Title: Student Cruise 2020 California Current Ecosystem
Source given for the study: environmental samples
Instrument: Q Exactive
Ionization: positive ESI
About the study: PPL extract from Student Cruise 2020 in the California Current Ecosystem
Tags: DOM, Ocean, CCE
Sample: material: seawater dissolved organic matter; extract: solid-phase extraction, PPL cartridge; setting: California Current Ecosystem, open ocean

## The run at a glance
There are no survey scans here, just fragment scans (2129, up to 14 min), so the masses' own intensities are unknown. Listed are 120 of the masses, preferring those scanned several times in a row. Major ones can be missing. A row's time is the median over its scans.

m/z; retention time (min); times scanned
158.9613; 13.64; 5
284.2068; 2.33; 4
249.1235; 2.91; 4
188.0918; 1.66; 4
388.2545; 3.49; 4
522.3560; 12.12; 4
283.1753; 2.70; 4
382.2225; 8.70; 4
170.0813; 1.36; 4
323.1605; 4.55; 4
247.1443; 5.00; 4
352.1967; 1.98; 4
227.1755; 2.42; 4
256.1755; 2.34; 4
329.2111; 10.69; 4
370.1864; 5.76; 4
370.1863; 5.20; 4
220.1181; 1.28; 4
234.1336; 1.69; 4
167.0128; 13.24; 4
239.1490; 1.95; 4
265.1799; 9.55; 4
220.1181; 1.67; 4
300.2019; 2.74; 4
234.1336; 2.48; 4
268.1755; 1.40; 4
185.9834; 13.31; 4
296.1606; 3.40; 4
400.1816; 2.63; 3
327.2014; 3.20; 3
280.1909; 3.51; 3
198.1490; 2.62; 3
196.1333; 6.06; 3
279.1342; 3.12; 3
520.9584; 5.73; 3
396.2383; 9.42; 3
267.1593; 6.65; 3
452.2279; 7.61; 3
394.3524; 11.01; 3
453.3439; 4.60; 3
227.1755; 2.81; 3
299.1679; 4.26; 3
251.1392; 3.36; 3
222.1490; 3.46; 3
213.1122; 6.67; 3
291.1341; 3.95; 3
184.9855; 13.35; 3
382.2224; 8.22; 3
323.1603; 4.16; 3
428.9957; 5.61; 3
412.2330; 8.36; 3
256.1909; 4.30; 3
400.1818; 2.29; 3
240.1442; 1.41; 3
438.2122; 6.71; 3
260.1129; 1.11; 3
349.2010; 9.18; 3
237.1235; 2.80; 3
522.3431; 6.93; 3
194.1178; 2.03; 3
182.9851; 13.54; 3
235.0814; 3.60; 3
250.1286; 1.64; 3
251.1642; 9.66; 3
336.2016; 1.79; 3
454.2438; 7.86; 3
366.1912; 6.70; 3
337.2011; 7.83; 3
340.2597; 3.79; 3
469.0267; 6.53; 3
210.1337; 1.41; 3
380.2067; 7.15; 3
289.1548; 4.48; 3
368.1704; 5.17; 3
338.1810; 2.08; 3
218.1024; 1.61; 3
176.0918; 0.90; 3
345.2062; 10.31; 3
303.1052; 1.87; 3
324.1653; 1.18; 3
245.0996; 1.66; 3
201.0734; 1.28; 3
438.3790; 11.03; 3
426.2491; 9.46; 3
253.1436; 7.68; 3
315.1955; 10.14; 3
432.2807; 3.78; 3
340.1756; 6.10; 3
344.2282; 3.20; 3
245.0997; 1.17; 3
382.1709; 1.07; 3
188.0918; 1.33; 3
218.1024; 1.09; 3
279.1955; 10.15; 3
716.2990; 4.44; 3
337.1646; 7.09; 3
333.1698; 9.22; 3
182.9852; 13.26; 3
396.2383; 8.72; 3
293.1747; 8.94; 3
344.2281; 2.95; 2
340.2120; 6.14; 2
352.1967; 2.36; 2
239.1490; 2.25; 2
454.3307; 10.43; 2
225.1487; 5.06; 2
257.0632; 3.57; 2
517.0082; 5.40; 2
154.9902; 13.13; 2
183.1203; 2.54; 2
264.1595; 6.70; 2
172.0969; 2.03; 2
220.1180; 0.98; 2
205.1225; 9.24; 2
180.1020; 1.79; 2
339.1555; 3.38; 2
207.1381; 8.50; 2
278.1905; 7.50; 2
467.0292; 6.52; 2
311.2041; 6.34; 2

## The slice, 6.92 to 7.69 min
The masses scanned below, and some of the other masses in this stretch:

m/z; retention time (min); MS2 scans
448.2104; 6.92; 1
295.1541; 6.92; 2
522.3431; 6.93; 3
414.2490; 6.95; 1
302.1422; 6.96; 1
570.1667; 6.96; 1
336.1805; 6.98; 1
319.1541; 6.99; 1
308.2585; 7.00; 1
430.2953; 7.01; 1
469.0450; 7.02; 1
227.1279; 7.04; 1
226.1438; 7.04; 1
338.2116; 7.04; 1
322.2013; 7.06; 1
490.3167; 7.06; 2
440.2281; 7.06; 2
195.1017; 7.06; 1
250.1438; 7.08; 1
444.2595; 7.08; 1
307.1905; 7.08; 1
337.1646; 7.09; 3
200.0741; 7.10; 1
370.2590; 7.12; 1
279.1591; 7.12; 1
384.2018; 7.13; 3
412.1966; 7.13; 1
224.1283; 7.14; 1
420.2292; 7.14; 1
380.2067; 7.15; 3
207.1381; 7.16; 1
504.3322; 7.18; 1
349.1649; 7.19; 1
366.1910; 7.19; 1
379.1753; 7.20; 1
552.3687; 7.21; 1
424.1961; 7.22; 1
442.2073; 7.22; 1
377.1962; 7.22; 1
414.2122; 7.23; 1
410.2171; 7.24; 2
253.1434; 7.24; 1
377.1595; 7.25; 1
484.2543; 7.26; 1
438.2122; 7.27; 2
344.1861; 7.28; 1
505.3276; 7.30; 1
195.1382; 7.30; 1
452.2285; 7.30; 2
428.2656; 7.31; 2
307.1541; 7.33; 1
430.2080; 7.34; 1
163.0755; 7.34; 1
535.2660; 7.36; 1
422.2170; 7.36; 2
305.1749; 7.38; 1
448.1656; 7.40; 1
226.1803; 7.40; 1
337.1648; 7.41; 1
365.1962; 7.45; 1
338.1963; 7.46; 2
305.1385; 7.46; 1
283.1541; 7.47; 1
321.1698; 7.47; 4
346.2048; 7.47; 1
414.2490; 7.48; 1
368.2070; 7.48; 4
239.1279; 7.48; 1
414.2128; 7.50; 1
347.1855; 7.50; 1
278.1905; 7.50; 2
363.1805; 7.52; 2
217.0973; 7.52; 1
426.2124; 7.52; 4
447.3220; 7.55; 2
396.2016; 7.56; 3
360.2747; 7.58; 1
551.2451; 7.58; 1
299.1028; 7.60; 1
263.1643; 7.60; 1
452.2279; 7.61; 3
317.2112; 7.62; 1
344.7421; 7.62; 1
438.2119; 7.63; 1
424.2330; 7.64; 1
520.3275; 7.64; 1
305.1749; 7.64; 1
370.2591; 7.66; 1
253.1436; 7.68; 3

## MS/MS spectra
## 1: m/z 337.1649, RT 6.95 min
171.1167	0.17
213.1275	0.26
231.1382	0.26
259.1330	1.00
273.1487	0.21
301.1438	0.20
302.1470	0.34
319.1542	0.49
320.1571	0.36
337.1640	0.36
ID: Ion C18H25O6+, likely [M+H]+ of C18H24O6; structure open.
Fragment ions:
  337.1640 = C18H25O6+ precursor
  319.1542 = C18H23O5+
  301.1438 = C18H21O4+
  273.1487 = C17H21O3+
  259.1330 = C16H19O3+
  231.1382 = C15H19O2+
  213.1275 = C15H17O+
  171.1167 = C13H15+

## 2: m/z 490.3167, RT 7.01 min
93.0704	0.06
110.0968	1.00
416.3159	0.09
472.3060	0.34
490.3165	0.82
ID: The ion is C28H44NO6+.
Fragment ions:
  490.3165 = C28H44NO6+ precursor
  472.3060 = C28H42NO5+
  416.3159 = C26H42NO3+
  110.0968 = C7H12N+
  93.0704 = C7H9+

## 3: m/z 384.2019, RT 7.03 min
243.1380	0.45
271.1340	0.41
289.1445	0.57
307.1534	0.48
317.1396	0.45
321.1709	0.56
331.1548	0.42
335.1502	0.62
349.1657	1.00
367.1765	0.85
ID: Ion C19H30NO7+, likely [M+NH4]+ of C19H26O7; structure open.
Fragment ions:
  367.1765 = C19H27O7+
  349.1657 = C19H25O6+
  335.1502 = C18H23O6+
  331.1548 = C19H23O5+
  321.1709 = C18H25O5+
  317.1396 = C18H21O5+
  289.1445 = C17H21O4+
  271.1340 = C17H19O3+
  243.1380 = C16H19O2+

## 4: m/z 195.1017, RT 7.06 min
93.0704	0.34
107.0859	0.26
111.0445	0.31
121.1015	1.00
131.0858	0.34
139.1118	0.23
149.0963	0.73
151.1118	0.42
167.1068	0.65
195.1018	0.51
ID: The ion is C11H15O3+.
Fragment ions:
  195.1018 = C11H15O3+ precursor
  167.1068 = C10H15O2+
  151.1118 = C10H15O+
  149.0963 = C10H13O+
  139.1118 = C9H15O+
  131.0858 = C10H11+
  121.1015 = C9H13+
  111.0445 = C6H7O2+
  107.0859 = C8H11+
  93.0704 = C7H9+

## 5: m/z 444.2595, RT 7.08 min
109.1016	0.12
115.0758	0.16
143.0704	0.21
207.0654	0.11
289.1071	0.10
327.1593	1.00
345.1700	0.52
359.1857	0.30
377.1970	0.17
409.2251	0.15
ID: Ion C22H38NO8+, likely [M+NH4]+ of C22H34O8; structure open.
Fragment ions:
  377.1970 = C21H29O6+
  359.1857 = C21H27O5+
  345.1700 = C20H25O5+
  327.1593 = C20H23O4+
  207.0654 = C11H11O4+
  143.0704 = C7H11O3+
  115.0758 = C6H11O2+
  109.1016 = C8H13+

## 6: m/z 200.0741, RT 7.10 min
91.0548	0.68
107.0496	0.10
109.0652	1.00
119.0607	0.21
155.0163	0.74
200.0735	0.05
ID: The ion is C9H14NO2S+. Likely class: Benzene and substituted derivatives.
Fragment ions:
  200.0735 = C9H14NO2S+ precursor
  155.0163 = C7H7O2S+
  109.0652 = C7H9O+
  107.0496 = C7H7O+
  91.0548 = C7H7+

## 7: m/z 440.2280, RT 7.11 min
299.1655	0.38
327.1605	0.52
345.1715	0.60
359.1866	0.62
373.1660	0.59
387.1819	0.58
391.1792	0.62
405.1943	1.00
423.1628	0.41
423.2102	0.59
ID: Ion C22H34NO8+, likely [M+NH4]+ of C22H30O8; structure open.
Fragment ions:
  387.1819 = C22H27O6+
  373.1660 = C21H25O6+
  359.1866 = C21H27O5+
  345.1715 = C20H25O5+
  327.1605 = C20H23O4+
  299.1655 = C19H23O3+

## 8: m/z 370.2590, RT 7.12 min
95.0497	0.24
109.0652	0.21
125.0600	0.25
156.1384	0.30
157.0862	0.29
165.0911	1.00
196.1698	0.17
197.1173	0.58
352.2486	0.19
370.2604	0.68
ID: The ion is C20H36NO5+.
Fragment ions:
  370.2604 = C20H36NO5+ precursor
  352.2486 = C20H34NO4+
  197.1173 = C11H17O3+
  196.1698 = C12H22NO+
  165.0911 = C10H13O2+
  157.0862 = C8H13O3+
  156.1384 = C9H18NO+
  125.0600 = C7H9O2+
  109.0652 = C7H9O+
  95.0497 = C6H7O+

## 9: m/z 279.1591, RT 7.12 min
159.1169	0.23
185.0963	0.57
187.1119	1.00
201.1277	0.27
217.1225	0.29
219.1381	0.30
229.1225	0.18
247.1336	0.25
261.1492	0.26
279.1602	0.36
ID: The ion is C16H23O4+.
Fragment ions:
  279.1602 = C16H23O4+ precursor
  261.1492 = C16H21O3+
  247.1336 = C15H19O3+
  229.1225 = C15H17O2+
  219.1381 = C14H19O2+
  217.1225 = C14H17O2+
  201.1277 = C14H17O+
  187.1119 = C13H15O+
  185.0963 = C13H13O+
  159.1169 = C12H15+

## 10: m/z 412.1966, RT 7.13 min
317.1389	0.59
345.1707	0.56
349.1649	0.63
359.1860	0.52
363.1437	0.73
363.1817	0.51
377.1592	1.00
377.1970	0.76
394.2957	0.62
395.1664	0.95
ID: Ion C20H30NO8+, likely [M+NH4]+ of C20H26O8; structure open.
Fragment ions:
  349.1649 = C19H25O6+
  317.1389 = C18H21O5+

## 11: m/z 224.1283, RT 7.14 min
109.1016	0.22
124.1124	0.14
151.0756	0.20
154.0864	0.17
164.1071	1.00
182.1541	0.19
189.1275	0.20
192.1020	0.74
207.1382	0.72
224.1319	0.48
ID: The ion is C12H18NO3+.
Fragment ions:
  192.1020 = C11H14NO2+
  164.1071 = C10H14NO+
  154.0864 = C8H12NO2+
  151.0756 = C9H11O2+
  124.1124 = C8H14N+
  109.1016 = C8H13+

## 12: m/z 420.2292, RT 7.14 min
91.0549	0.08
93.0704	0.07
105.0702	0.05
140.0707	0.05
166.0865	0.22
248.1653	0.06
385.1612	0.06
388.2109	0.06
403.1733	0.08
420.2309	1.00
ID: By mass alone: 140.0707 C7H10NO2+, 105.0702 C8H9+, 93.0704 C7H9+, 91.0549 C7H7+. Often a marker: 91.0549 (benzyl or tropylium); isomers are possible.

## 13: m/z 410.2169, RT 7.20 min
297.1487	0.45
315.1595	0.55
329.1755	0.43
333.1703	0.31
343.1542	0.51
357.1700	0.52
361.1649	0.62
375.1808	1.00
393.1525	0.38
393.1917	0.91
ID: Formula candidates: C21H32NO7+ 0.67. The first would be C21H28O7 as [M+NH4]+. Under C21H32NO7+: fragments: 393.1917 C21H29O7+, 375.1808 C21H27O6+, 361.1649 C20H25O6+, 357.1700 C21H25O5+, 343.1542 C20H23O5+, 333.1703 C19H25O5+, 329.1755 C20H25O4+, 315.1595 C19H23O4+, 297.1487 C19H21O3+. Mass differences fit NH3 to 393.1917, H2O + NH3 to 375.1808.

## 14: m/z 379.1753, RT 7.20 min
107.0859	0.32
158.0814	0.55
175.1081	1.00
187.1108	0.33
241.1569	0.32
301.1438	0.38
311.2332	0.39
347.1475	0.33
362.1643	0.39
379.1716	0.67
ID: By mass alone: 158.0814 C7H12NO3+, 107.0859 C8H11+.

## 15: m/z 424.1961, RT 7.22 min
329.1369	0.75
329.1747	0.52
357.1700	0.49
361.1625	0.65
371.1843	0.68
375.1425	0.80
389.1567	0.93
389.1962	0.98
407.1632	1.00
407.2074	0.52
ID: Tentative composition C21H30NO8+. This scan alone may not settle the call.

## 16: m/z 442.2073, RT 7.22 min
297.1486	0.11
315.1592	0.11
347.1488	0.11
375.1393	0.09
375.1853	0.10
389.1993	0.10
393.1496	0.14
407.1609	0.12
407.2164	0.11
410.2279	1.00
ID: Tentative composition C21H32NO9+. Much of the strong signal is not assigned to this ion.

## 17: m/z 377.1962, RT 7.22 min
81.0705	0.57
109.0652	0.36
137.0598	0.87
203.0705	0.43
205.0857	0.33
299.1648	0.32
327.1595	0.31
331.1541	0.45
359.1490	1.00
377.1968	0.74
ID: The ion is C21H29O6+. May be an in-source fragment.
Fragment ions:
  377.1968 = C21H29O6+ precursor
  331.1541 = C19H23O5+
  327.1595 = C20H23O4+
  299.1648 = C19H23O3+
  205.0857 = C12H13O3+
  203.0705 = C12H11O3+
  137.0598 = C8H9O2+
  109.0652 = C7H9O+
  81.0705 = C6H9+

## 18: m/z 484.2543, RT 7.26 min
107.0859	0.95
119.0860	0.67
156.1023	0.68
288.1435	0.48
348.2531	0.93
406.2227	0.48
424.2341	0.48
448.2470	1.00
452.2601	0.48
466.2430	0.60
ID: The ion is C24H38NO9+.
Fragment ions:
  424.2341 = C22H34NO7+
  406.2227 = C22H32NO6+
  156.1023 = C8H14NO2+
  119.0860 = C9H11+
  107.0859 = C8H11+

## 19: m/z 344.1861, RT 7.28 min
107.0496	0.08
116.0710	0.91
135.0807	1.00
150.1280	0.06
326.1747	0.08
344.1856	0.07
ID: The ion is C20H26NO4+.
Fragment ions:
  344.1856 = C20H26NO4+ precursor
  150.1280 = C10H16N+
  135.0807 = C9H11O+
  116.0710 = C5H10NO2+
  107.0496 = C7H7O+

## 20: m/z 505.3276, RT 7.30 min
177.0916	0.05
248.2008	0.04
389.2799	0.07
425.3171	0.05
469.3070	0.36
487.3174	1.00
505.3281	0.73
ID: The ion is C28H45N2O6+.
Fragment ions:
  505.3281 = C28H45N2O6+ precursor
  487.3174 = C28H43N2O5+
  469.3070 = C28H41N2O4+
  425.3171 = C27H41N2O2+
  389.2799 = C23H37N2O3+
  248.2008 = C16H26NO+
  177.0916 = C11H13O2+

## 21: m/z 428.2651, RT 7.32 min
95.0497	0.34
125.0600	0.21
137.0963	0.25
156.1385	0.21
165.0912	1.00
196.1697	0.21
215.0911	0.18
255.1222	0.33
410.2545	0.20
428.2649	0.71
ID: Tentative composition C22H38NO7+.
Fragment ions:
  428.2649 = C22H38NO7+ precursor
  410.2545 = C22H36NO6+
  196.1697 = C12H22NO+
  165.0912 = C10H13O2+
  156.1385 = C9H18NO+
  137.0963 = C9H13O+
  125.0600 = C7H9O2+
  95.0497 = C6H7O+

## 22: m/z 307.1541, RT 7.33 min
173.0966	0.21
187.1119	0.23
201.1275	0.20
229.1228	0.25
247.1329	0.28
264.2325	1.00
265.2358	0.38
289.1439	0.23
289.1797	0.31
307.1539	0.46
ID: Ion C17H23O5+, likely [M+H]+ of C17H22O5; structure open.
Fragment ions:
  307.1539 = C17H23O5+ precursor
  289.1439 = C17H21O4+
  247.1329 = C15H19O3+
  229.1228 = C15H17O2+
  201.1275 = C14H17O+
  187.1119 = C13H15O+
  173.0966 = C12H13O+

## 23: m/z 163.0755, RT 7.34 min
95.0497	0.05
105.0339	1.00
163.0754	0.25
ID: Ion C10H11O2+, likely [M+H]+ of C10H10O2; structure open.
Structure candidates for C10H10O2 [M+H]+, most likely first:
  Allyl benzoate, C=CCOC(=O)c1ccccc1 0.30
  Benzoylacetone, CC(=O)CC(=O)c1ccccc1 0.30
  1-(7-methoxycyclohepta-1,3,4,6-tetraen-1-yl)ethanone, COC1=CC=C=CC=C1C(C)=O 0.09
  not listed 0.31
Fragment ions:
  163.0754 = C10H11O2+ precursor
  105.0339 = C7H5O+
  95.0497 = C6H7O+

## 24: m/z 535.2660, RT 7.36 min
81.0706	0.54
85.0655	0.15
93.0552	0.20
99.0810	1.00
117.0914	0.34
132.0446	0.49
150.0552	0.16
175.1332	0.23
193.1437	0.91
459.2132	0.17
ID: Ion C27H39N2O9+, likely [M+H]+ of C27H38N2O9; structure open.
Fragment ions:
  459.2132 = C24H31N2O7+
  193.1437 = C9H21O4+
  175.1332 = C9H19O3+
  150.0552 = C8H8NO2+
  132.0446 = C8H6NO+
  117.0914 = C6H13O2+
  99.0810 = C6H11O+
  93.0552 = C3H9O3+
  85.0655 = C5H9O+
  81.0706 = C6H9+

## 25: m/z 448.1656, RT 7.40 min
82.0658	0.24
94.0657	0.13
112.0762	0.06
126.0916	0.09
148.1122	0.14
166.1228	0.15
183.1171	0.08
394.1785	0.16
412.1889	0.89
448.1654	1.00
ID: Formula candidates: C21H32Cl2NO5+ 0.10. By mass alone: 166.1228 C10H16NO+, 148.1122 C10H14N+, 126.0916 C7H12NO+, 112.0762 C6H10NO+, 94.0657 C6H8N+, 82.0658 C5H8N+.

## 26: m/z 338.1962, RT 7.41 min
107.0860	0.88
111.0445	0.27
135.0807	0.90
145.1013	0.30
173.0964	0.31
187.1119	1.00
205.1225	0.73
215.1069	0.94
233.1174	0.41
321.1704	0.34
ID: The ion is C18H28NO5+.
Fragment ions:
  321.1704 = C18H25O5+
  233.1174 = C14H17O3+
  205.1225 = C13H17O2+
  187.1119 = C13H15O+
  173.0964 = C12H13O+
  135.0807 = C9H11O+
  111.0445 = C6H7O2+
  107.0860 = C8H11+

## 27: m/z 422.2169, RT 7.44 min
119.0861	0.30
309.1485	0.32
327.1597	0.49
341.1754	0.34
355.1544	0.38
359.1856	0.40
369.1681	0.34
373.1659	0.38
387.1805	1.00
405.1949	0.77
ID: Ion C22H32NO7+, likely [M+NH4]+ of C22H28O7; structure open.
Fragment ions:
  387.1805 = C22H27O6+
  373.1659 = C21H25O6+
  359.1856 = C21H27O5+
  355.1544 = C21H23O5+
  341.1754 = C21H25O4+
  327.1597 = C20H23O4+
  309.1485 = C20H21O3+
  119.0861 = C9H11+

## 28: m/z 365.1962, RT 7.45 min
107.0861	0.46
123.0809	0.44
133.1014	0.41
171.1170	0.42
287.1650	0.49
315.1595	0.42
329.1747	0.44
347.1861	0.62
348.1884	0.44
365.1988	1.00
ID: Ion C20H29O6+, likely [M+H]+ of C20H28O6; structure open.
Fragment ions:
  365.1988 = C20H29O6+ precursor
  347.1861 = C20H27O5+
  329.1747 = C20H25O4+
  315.1595 = C19H23O4+
  287.1650 = C18H23O3+
  171.1170 = C13H15+
  123.0809 = C8H11O+
  107.0861 = C8H11+

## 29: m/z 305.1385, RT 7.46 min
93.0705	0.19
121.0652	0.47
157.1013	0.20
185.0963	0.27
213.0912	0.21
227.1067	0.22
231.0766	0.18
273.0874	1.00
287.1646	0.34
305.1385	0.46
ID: The ion is C17H21O5+.
Fragment ions:
  305.1385 = C17H21O5+ precursor
  227.1067 = C15H15O2+
  213.0912 = C14H13O2+
  185.0963 = C13H13O+
  157.1013 = C12H13+
  121.0652 = C8H9O+
  93.0705 = C7H9+

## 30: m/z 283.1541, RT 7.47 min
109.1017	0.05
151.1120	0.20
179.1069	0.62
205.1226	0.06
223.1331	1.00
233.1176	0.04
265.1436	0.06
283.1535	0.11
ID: Ion C15H23O5+, likely [M+H]+ of C15H22O5; structure open.
Fragment ions:
  283.1535 = C15H23O5+ precursor
  265.1436 = C15H21O4+
  233.1176 = C14H17O3+
  223.1331 = C13H19O3+
  205.1226 = C13H17O2+
  179.1069 = C11H15O2+
  151.1120 = C10H15O+
  109.1017 = C8H13+

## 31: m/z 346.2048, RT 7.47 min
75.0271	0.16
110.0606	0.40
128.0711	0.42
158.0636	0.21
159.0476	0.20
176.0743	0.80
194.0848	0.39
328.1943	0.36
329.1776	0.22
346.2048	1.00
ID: Tentative composition C17H32NO4S+.
Fragment ions:
  346.2048 = C17H32NO4S+ precursor
  328.1943 = C17H30NO3S+
  194.0848 = C7H16NO3S+
  176.0743 = C7H14NO2S+
  159.0476 = C7H11O2S+
  158.0636 = C7H12NOS+
  128.0711 = C6H10NO2+
  110.0606 = C6H8NO+
  75.0271 = C3H7S+

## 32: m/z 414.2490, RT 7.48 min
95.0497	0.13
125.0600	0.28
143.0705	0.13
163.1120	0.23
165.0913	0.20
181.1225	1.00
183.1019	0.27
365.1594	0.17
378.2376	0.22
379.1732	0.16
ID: Ion C21H36NO7+, likely [M+NH4]+ of C21H32O7; structure open.
Fragment ions:
  183.1019 = C10H15O3+
  181.1225 = C11H17O2+
  165.0913 = C10H13O2+
  163.1120 = C11H15O+
  143.0705 = C7H11O3+
  125.0600 = C7H9O2+
  95.0497 = C6H7O+

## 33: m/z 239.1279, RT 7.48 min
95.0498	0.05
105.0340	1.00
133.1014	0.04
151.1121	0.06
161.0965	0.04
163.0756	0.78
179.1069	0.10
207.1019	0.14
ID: Ion C13H19O4+, likely [M+H]+ of C13H18O4; structure open.
Fragment ions:
  207.1019 = C12H15O3+
  179.1069 = C11H15O2+
  163.0756 = C10H11O2+
  161.0965 = C11H13O+
  151.1121 = C10H15O+
  105.0340 = C7H5O+
  95.0498 = C6H7O+

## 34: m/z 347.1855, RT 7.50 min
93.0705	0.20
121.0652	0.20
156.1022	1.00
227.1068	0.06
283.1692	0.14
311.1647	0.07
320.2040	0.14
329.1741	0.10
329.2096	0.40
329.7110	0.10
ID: The ion is C20H27O5+. Much of the strong signal is not assigned to this ion.

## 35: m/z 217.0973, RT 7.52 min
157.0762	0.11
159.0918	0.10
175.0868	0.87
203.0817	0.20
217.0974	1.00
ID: Ion C12H13N2O2+, likely [M+H]+ of C12H12N2O2; structure open. Likely class: Diazanaphthalenes.
Fragment ions:
  217.0974 = C12H13N2O2+ precursor
  203.0817 = C11H11N2O2+
  175.0868 = C10H11N2O+
  159.0918 = C10H11N2+
  157.0762 = C10H9N2+

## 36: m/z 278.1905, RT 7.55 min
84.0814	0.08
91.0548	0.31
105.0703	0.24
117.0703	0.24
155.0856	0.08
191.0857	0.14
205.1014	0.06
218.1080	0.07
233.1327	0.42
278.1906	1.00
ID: The ion is C20H24N+.
Fragment ions:
  278.1906 = C20H24N+ precursor
  233.1327 = C18H17+
  205.1014 = C16H13+
  191.0857 = C15H11+
  155.0856 = C12H11+
  117.0703 = C9H9+
  105.0703 = C8H9+
  91.0548 = C7H7+
  84.0814 = C5H10N+

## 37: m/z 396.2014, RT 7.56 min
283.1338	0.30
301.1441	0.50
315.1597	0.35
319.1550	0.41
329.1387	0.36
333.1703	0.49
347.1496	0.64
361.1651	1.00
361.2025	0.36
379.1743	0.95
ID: Ion C20H30NO7+, likely [M+NH4]+ of C20H26O7; structure open.
Fragment ions:
  361.1651 = C20H25O6+
  347.1496 = C19H23O6+
  333.1703 = C19H25O5+
  329.1387 = C19H21O5+
  319.1550 = C18H23O5+
  315.1597 = C19H23O4+
  301.1441 = C18H21O4+
  283.1338 = C18H19O3+

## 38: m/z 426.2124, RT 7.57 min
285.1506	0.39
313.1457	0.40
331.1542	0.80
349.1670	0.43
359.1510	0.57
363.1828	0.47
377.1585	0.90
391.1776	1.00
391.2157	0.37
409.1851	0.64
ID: Ion C21H32NO8+, likely [M+NH4]+ of C21H28O8; structure open.
Fragment ions:
  391.1776 = C21H27O7+
  359.1510 = C20H23O6+
  331.1542 = C19H23O5+

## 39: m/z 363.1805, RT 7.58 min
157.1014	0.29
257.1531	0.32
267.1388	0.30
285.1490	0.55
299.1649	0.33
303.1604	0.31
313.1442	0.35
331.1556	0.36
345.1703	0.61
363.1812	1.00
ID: The ion is C20H27O6+.
Fragment ions:
  363.1812 = C20H27O6+ precursor
  345.1703 = C20H25O5+
  331.1556 = C19H23O5+
  313.1442 = C19H21O4+
  303.1604 = C18H23O4+
  299.1649 = C19H23O3+
  285.1490 = C18H21O3+
  267.1388 = C18H19O2+
  157.1014 = C12H13+

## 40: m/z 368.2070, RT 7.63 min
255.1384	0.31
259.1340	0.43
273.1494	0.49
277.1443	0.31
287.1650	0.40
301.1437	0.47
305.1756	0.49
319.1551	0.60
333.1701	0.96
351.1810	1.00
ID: Ion C19H30NO6+, likely [M+NH4]+ of C19H26O6; structure open.
Fragment ions:
  351.1810 = C19H27O6+
  333.1701 = C19H25O5+
  319.1551 = C18H23O5+
  305.1756 = C18H25O4+
  301.1437 = C18H21O4+
  287.1650 = C18H23O3+
  277.1443 = C16H21O4+
  273.1494 = C17H21O3+
  259.1340 = C16H19O3+
  255.1384 = C17H19O2+

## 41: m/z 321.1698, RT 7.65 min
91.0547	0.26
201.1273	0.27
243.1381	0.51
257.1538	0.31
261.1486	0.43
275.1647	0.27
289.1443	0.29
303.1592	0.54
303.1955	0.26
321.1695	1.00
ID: The ion is C18H25O5+.
Fragment ions:
  321.1695 = C18H25O5+ precursor
  303.1592 = C18H23O4+
  289.1443 = C17H21O4+
  275.1647 = C17H23O3+
  261.1486 = C16H21O3+
  257.1538 = C17H21O2+
  243.1381 = C16H19O2+
  201.1273 = C14H17O+
  91.0547 = C7H7+

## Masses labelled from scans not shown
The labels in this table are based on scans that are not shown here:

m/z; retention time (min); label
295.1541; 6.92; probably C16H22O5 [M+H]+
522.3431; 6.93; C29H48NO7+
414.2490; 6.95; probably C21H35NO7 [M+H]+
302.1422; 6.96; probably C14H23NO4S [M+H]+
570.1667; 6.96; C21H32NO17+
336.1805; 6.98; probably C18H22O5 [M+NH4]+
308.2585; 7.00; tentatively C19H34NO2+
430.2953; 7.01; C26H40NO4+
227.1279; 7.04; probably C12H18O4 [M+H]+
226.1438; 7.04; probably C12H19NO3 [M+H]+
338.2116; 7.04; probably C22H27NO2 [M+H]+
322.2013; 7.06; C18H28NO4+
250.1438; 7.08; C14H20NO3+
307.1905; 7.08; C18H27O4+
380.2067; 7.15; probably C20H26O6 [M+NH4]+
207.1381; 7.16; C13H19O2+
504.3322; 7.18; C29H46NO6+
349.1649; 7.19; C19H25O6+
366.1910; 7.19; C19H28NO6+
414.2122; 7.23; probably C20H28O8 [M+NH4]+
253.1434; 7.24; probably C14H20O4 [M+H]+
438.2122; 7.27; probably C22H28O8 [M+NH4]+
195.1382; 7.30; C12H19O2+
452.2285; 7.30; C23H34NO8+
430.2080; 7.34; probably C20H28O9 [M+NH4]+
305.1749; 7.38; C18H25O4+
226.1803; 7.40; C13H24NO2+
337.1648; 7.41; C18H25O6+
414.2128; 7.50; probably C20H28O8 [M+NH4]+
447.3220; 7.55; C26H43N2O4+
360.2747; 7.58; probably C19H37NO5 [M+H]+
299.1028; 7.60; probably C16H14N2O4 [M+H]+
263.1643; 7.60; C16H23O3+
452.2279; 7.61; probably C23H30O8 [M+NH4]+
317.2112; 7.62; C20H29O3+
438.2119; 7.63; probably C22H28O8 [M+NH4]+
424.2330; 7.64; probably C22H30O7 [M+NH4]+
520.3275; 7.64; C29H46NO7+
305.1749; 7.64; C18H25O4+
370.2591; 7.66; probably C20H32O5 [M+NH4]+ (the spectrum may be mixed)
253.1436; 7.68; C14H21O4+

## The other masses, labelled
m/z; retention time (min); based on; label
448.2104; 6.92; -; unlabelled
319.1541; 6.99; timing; probably [M+H]+ of the molecule that gives 336.1805 (C18H22O5)
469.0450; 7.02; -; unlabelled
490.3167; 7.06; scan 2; C28H44NO6+
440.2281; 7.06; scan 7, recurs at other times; probably C22H30O8 [M+NH4]+ (perhaps background, or a peak's tail)
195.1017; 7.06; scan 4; C11H15O3+
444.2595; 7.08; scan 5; probably C22H34O8 [M+NH4]+
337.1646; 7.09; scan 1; probably C18H24O6 [M+H]+
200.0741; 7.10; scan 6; C9H14NO2S+
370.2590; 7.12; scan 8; C20H36NO5+
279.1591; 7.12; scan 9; C16H23O4+
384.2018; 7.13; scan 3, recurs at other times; probably C19H26O7 [M+NH4]+ (perhaps background, or a peak's tail)
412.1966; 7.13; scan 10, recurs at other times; probably C20H26O8 [M+NH4]+ (perhaps background, or a peak's tail)
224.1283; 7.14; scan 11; C12H18NO3+
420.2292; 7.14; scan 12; unlabelled
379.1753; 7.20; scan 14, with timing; probably [M+H-H2O]+ of the molecule that gives 414.2122 (C20H28O8)
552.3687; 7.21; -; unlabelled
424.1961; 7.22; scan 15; tentatively C21H30NO8+
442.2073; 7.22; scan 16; tentatively C21H32NO9+ (the spectrum may be mixed)
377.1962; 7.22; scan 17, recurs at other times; C21H29O6+ (perhaps background, or a peak's tail)
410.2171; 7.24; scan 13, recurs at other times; unlabelled (perhaps background, or a peak's tail)
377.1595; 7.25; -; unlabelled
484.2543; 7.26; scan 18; C24H38NO9+
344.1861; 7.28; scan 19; C20H26NO4+
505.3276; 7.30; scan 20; C28H45N2O6+
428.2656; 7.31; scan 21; tentatively C22H38NO7+
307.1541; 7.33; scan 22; probably C17H22O5 [M+H]+
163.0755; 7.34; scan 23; probably C10H10O2 [M+H]+
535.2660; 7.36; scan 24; probably C27H38N2O9 [M+H]+
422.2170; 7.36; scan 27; probably C22H28O7 [M+NH4]+
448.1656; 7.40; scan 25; unlabelled
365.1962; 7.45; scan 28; probably C20H28O6 [M+H]+
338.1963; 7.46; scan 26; C18H28NO5+
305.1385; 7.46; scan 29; C17H21O5+
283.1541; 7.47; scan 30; probably C15H22O5 [M+H]+
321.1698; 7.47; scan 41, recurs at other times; C18H25O5+ (perhaps background, or a peak's tail)
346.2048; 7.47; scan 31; tentatively C17H32NO4S+
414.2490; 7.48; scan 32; probably C21H32O7 [M+NH4]+
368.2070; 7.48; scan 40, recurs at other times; probably C19H26O6 [M+NH4]+ (perhaps background, or a peak's tail)
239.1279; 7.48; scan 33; probably C13H18O4 [M+H]+
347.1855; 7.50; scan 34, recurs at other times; probably C20H27O5+ (the spectrum may be mixed) (perhaps background, or a peak's tail)
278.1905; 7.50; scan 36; C20H24N+
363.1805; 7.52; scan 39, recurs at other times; C20H27O6+ (perhaps background, or a peak's tail)
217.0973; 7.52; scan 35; probably C12H12N2O2 [M+H]+
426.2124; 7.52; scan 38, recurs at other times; probably C21H28O8 [M+NH4]+ (perhaps background, or a peak's tail)
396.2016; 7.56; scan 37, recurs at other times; probably C20H26O7 [M+NH4]+ (perhaps background, or a peak's tail)
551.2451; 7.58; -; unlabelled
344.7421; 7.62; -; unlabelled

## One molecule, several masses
- At 6.98 min, 2 masses probably come from one molecule, C18H22O5: 336.1805 [M+NH4]+ and 319.1541 [M+H]+.
- At 7.23 min, 2 masses probably come from one molecule, C20H28O8: 414.2122 [M+NH4]+ and 379.1753 [M+H-H2O]+.